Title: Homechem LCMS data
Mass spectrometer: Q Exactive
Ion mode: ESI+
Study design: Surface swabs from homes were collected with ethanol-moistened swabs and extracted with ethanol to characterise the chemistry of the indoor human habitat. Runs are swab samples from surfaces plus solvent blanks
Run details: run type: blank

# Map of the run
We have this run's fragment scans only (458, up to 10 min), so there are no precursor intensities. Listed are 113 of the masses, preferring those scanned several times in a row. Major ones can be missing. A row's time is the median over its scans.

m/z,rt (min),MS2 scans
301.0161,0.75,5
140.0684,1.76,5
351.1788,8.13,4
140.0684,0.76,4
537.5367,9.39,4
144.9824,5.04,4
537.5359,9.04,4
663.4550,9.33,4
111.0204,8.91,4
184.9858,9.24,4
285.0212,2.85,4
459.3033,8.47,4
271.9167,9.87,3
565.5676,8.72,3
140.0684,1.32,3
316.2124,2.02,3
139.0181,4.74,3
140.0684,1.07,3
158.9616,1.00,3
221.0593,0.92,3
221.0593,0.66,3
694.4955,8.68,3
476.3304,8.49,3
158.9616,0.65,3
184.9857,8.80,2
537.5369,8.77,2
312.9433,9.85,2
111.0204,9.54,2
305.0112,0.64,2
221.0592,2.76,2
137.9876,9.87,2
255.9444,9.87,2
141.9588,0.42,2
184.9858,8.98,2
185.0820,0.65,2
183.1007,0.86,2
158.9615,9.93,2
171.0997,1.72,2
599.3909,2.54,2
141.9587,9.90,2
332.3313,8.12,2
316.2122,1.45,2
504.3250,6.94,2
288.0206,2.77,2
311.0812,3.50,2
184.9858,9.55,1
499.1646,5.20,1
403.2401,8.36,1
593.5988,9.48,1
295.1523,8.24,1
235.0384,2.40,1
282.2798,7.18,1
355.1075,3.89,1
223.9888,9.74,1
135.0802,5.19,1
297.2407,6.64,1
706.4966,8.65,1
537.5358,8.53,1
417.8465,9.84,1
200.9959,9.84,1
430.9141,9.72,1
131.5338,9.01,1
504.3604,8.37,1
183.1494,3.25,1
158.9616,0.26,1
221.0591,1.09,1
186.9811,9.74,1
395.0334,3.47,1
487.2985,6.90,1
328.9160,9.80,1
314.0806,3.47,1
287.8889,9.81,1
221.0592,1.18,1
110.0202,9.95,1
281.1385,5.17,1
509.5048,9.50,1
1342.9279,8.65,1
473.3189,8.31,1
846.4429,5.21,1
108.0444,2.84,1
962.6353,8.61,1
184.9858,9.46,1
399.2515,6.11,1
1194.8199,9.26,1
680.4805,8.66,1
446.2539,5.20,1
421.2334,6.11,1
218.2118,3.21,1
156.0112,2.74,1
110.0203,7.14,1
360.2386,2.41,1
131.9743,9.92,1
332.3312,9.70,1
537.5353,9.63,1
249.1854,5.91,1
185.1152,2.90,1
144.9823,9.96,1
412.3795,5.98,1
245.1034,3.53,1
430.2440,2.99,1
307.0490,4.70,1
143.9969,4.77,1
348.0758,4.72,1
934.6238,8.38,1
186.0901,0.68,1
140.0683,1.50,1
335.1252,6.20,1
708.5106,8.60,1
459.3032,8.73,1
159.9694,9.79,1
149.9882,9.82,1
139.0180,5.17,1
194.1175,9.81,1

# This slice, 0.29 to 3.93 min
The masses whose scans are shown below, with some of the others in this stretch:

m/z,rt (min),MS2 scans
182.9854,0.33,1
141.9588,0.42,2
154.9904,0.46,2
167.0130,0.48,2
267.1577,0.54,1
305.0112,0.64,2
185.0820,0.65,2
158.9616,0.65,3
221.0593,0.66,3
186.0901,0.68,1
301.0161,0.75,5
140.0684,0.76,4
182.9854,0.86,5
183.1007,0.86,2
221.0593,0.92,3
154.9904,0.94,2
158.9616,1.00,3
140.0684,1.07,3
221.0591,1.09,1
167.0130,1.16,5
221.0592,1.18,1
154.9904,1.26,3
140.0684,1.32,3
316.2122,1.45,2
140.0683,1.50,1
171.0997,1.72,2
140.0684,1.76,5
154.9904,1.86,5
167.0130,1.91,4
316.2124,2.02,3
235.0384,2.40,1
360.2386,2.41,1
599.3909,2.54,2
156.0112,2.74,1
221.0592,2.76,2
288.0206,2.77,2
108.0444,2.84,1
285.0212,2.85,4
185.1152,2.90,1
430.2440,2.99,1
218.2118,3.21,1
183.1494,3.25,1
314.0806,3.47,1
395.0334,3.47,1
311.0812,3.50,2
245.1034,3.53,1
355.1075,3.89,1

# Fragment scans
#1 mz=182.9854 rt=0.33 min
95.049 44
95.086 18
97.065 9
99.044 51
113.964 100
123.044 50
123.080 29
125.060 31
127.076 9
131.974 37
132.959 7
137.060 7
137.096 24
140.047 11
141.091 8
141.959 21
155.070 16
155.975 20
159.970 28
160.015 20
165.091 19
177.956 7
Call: Likely iron adduct ion: FeC5H7N2O2+. A better scan would help confirm this.

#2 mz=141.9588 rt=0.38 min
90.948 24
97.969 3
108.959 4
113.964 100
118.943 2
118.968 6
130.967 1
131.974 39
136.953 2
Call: Likely inorganic or metal-containing ion.

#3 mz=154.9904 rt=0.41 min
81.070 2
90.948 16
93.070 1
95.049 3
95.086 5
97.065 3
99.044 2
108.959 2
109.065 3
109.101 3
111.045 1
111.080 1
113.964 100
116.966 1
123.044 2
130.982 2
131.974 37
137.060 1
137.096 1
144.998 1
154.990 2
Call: Likely iron adduct ion: FeC4H7N2O+.

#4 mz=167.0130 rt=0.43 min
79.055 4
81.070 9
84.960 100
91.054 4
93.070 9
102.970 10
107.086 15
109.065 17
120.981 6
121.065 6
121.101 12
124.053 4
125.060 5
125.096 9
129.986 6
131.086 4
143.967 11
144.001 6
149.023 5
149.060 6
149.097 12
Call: Likely calcium adduct ion: CaC5H7N2O2+.

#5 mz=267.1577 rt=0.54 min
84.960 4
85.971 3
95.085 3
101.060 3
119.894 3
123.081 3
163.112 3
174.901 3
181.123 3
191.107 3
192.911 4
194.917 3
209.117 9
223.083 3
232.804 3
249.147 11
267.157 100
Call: Best ion formula, uncertain: C15H23O4+. This spectrum alone may not be enough to confirm it.
Chance of each structure: CC1=COC2OC3(C)CCC4C(C)CCC1C24OO3 as [M+H]+ (8%); Dihydroartemisinin, CC1CCC2C(C)C(O)OC3OC4(C)CCC1C32OO4 as [M+H-H2O]+ (5%); something else (87%)
Peak assignments: 95.085 C7H11+; 101.060 C5H9O2+; 123.081 C8H11O+; 163.112 C11H15O+; 181.123 C11H17O2+ (C4H6O2 lost); 191.107 C12H15O2+ (C3H8O2 lost); 209.117 C12H17O3+ (C3H6O lost); 249.147 C15H21O3+ (H2O lost); 267.157 C15H23O4+ precursor

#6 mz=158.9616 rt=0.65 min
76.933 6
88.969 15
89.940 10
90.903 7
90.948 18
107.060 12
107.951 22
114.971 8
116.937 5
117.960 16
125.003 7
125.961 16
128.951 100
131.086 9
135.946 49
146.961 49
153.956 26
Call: Likely salt cluster ion.

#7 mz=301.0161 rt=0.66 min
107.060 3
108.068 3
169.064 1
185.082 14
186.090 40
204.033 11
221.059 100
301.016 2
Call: Precursor loses SO3 to 221.059. Candidate ion formulas, none certain: C10H10ClN4O3S+, score 0.19.

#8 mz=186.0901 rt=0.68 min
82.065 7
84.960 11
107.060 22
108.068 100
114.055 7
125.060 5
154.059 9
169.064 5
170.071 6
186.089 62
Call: Small ions: 82.065 C5H8N+.

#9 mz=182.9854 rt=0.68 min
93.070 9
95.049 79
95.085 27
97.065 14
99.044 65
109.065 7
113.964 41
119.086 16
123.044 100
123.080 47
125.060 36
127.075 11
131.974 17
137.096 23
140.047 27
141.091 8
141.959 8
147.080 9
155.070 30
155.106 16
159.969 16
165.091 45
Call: Likely iron adduct ion: FeC5H7N2O2+. A better scan would help confirm this.

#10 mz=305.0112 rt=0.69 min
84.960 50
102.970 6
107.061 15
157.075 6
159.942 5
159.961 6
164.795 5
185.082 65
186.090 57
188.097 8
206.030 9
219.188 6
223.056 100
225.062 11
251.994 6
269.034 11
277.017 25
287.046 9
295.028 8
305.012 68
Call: Precursor loses CO to 277.017, HCl to 269.034.

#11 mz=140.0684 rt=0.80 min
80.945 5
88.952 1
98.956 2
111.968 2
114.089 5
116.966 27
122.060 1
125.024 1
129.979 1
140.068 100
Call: Likely inorganic or metal-containing ion.

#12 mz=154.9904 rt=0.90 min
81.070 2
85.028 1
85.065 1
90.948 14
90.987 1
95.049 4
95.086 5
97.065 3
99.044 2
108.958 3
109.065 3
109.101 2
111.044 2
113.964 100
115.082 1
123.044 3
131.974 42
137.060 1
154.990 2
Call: Likely iron adduct ion: FeC4H7N2O+.

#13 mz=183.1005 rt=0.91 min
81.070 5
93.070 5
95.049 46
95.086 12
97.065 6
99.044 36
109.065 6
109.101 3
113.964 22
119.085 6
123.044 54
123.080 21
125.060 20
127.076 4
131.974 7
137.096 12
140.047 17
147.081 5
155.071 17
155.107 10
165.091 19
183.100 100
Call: Precursor loses H2O to 165.091, C2H4O2 to 123.080, CH2O2 + H2O to 119.085. Candidate ion formulas, none certain: C10H15O3+, score 0.86. Assuming C10H15O3+: fragments: 165.091 C10H13O2+, 155.107 C9H15O2+, 155.071 C8H11O3+, 147.081 C10H11O+, 137.096 C9H13O+, 127.076 C7H11O2+, 125.060 C7H9O2+, 123.080 C8H11O+, 123.044 C7H7O2+, 119.085 C9H11+, 109.101 C8H13+, 109.065 C7H9O+, 99.044 C5H7O2+, 97.065 C6H9O+, 95.086 C7H11+, 95.049 C6H7O+, 93.070 C7H9+, 81.070 C6H9+. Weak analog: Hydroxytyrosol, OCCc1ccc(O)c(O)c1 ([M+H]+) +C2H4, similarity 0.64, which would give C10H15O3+.

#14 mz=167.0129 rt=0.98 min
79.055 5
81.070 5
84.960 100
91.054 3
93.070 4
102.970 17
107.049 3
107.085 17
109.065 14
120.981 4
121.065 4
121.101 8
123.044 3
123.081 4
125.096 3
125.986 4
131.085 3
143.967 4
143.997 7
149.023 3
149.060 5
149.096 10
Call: Likely calcium adduct ion: CaC5H7N2O2+.

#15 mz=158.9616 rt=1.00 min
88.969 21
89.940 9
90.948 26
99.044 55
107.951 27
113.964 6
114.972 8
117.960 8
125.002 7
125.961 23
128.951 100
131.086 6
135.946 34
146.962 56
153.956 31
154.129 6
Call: Likely salt cluster ion.

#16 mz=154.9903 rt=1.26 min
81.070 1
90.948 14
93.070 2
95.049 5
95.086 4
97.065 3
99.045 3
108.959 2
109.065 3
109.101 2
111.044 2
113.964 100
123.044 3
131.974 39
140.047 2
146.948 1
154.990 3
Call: Likely iron adduct ion: FeC4H7N2O+.

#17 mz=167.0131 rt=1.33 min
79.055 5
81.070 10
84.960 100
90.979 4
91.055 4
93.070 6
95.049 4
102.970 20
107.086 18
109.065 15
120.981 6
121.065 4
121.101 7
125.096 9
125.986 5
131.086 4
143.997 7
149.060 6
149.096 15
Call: Likely calcium adduct ion: CaC5H7N2O2+.

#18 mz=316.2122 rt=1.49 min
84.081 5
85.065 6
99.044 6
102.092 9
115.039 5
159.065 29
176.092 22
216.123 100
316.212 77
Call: Tentatively COC(=O)CCC(=O)OCCN1C(C)(C)CC(O)CC1(C)C (C16H29NO5, [M+H]+).
Chance of each structure for C16H29NO5 [M+H]+: COC(=O)CCC(=O)OCCN1C(C)(C)CC(O)CC1(C)C (66%); C=C(CC(=O)OC)OOCCN1C(C)(C)CC(O)CC1(C)C (6%); COC(=O)CCC(=O)OCCN1C(C)(C)CCC(O)C1(C)C (3%); something else (25%)
Peak assignments: 84.081 C5H10N+; 85.065 C5H9O+; 99.044 C5H7O2+; 102.092 C5H12NO+; 115.039 C5H7O3+; 159.065 C7H11O4+; 176.092 C7H14NO4+; 216.123 C10H18NO4+; 316.212 C16H30NO5+ precursor

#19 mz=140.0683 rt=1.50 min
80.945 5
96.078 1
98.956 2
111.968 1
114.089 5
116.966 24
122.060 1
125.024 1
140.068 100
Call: Likely inorganic or metal-containing ion.

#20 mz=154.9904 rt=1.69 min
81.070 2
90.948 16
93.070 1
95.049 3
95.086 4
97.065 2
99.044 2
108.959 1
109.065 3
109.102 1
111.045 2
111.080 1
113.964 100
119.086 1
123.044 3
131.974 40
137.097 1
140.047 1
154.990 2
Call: Likely iron adduct ion: FeC4H7N2O+.

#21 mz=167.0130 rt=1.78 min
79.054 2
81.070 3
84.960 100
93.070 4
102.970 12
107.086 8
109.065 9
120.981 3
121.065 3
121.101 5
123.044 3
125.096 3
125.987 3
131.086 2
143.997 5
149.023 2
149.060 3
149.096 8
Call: Likely calcium adduct ion: CaC5H7N2O2+.

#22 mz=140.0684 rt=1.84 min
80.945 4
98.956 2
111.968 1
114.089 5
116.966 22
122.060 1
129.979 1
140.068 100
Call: Likely inorganic or metal-containing ion.

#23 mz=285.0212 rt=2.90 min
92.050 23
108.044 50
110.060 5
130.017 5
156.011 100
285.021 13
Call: C10H9ClN4O2S, seen as [M+H]+. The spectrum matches Sulfachloropyridazine, Nc1ccc(S(=O)(=O)Nc2ccc(Cl)nn2)cc1 (MSI level 2). (Benzene and substituted derivatives).
Peak assignments: 92.050 C6H6N+; 108.044 C6H6NO+; 110.060 C6H8NO+; 130.017 C4H5ClN3+; 156.011 C6H6NO2S+; 285.021 C10H10ClN4O2S+ precursor

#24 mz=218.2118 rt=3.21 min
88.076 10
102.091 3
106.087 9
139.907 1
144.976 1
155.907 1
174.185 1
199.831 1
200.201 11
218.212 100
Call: Composition C12H28NO2+; not identified further.
Peak assignments: 174.185 C10H24NO+ (C2H4O lost); 200.201 C12H26NO+ (H2O lost); 218.212 C12H28NO2+ precursor

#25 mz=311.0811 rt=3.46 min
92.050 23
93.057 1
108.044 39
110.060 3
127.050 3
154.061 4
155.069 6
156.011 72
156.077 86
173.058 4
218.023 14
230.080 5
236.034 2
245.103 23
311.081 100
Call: Neutral formula C12H14N4O4S ([M+H]+); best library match Sulfadimethoxine, SMILES COc1cc(NS(=O)(=O)c2ccc(N)cc2)nc(OC)n1. Ambiguous: Sulfadoxine (COc1ncnc(NS(=O)(=O)c2ccc(N)cc2)c1OC) fits too. (Benzenoids / Benzene and substituted derivatives).
Peak assignments: 92.050 C6H6N+; 108.044 C6H6NO+; 110.060 C6H8NO+; 127.050 C5H7N2O2+; 154.061 C6H8N3O2+; 156.011 C6H6NO2S+; 156.077 C6H10N3O2+; 218.023 C6H8N3O4S+ (C6H7N lost); 245.103 C12H13N4O2+ (H2O2S lost); 311.081 C12H15N4O4S+ precursor

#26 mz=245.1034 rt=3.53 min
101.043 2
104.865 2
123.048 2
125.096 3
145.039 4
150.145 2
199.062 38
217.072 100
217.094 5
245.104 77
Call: Ion C12H13N4O2+, likely [M+H]+ of C12H12N4O2; structure open.
Peak assignments: 145.039 C8H5N2O+; 199.062 C10H7N4O+ (C2H6O lost); 217.072 C10H9N4O2+ (C2H4 lost); 245.104 C12H13N4O2+ precursor

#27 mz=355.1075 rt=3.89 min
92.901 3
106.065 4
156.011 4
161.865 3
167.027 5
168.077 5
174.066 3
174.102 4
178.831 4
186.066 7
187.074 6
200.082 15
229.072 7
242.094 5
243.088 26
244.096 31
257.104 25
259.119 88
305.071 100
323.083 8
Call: Ion C14H19N4O5S+, likely [M+H]+ of C14H18N4O5S; structure open.
Peak assignments: 156.011 C6H6NO2S+; 167.027 C7H7N2OS+; 168.077 C7H10N3O2+; 186.066 C10H8N3O+; 200.082 C11H10N3O+; 229.072 C11H9N4O2+; 242.094 C13H12N3O2+; 243.088 C12H11N4O2+; 244.096 C12H12N4O2+•; 257.104 C13H13N4O2+; 259.119 C13H15N4O2+ (CH4O3S lost); 305.071 C13H13N4O3S+; 323.083 C13H15N4O4S+ (CH4O lost)

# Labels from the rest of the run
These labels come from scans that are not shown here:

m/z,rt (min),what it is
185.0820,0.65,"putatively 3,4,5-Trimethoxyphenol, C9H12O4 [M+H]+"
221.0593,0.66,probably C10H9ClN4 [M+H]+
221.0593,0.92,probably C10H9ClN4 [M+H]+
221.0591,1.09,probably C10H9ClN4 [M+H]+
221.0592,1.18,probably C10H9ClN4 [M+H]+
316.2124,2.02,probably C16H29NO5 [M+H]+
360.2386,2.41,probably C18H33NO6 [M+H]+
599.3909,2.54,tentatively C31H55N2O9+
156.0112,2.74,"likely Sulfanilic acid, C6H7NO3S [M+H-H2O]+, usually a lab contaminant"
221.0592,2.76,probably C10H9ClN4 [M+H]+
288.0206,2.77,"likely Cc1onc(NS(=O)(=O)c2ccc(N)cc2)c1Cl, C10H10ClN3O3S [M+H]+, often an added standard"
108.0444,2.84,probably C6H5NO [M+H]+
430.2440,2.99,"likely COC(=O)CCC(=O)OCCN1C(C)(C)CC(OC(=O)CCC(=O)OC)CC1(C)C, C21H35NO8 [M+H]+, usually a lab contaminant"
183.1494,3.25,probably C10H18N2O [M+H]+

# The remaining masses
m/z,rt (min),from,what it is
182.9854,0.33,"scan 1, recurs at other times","probably an iron adduct ion (perhaps background, or a peak's tail)"
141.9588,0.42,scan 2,probably an inorganic or metal-containing ion
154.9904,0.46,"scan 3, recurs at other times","probably an iron adduct ion (perhaps background, or a peak's tail)"
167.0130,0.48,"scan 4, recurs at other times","probably a calcium adduct ion (perhaps background, or a peak's tail)"
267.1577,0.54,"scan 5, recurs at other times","tentatively C15H23O4+ (perhaps background, or a peak's tail)"
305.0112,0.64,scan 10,no label
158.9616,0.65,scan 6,probably a salt cluster ion
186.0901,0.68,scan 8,no label
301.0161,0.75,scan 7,no label
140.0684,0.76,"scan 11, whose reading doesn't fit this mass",no label
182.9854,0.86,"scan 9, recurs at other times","probably an iron adduct ion (perhaps background, or a peak's tail)"
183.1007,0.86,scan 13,no label
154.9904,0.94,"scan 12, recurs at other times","probably an iron adduct ion (perhaps background, or a peak's tail)"
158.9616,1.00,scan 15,probably a salt cluster ion
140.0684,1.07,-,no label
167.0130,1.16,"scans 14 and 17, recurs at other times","probably a calcium adduct ion (perhaps background, or a peak's tail)"
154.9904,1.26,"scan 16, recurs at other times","probably an iron adduct ion (perhaps background, or a peak's tail)"
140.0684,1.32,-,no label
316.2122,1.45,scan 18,"tentatively COC(=O)CCC(=O)OCCN1C(C)(C)CC(O)CC1(C)C, C16H29NO5 [M+H]+, usually a lab contaminant"
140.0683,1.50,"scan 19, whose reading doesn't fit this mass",no label
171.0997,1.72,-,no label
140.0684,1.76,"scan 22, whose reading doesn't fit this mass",no label
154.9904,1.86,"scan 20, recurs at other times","probably an iron adduct ion (perhaps background, or a peak's tail)"
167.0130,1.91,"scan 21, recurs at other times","probably a calcium adduct ion (perhaps background, or a peak's tail)"
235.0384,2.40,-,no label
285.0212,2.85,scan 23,"putatively Sulfachloropyridazine, C10H9ClN4O2S [M+H]+, often an added standard"
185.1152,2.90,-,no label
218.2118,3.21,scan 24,C12H28NO2+
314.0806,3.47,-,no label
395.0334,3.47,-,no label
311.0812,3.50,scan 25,"putatively Sulfadimethoxine or an isomer, C12H14N4O4S [M+H]+, often an added standard"
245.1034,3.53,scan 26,probably C12H12N4O2 [M+H]+
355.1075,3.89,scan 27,probably C14H18N4O5S [M+H]+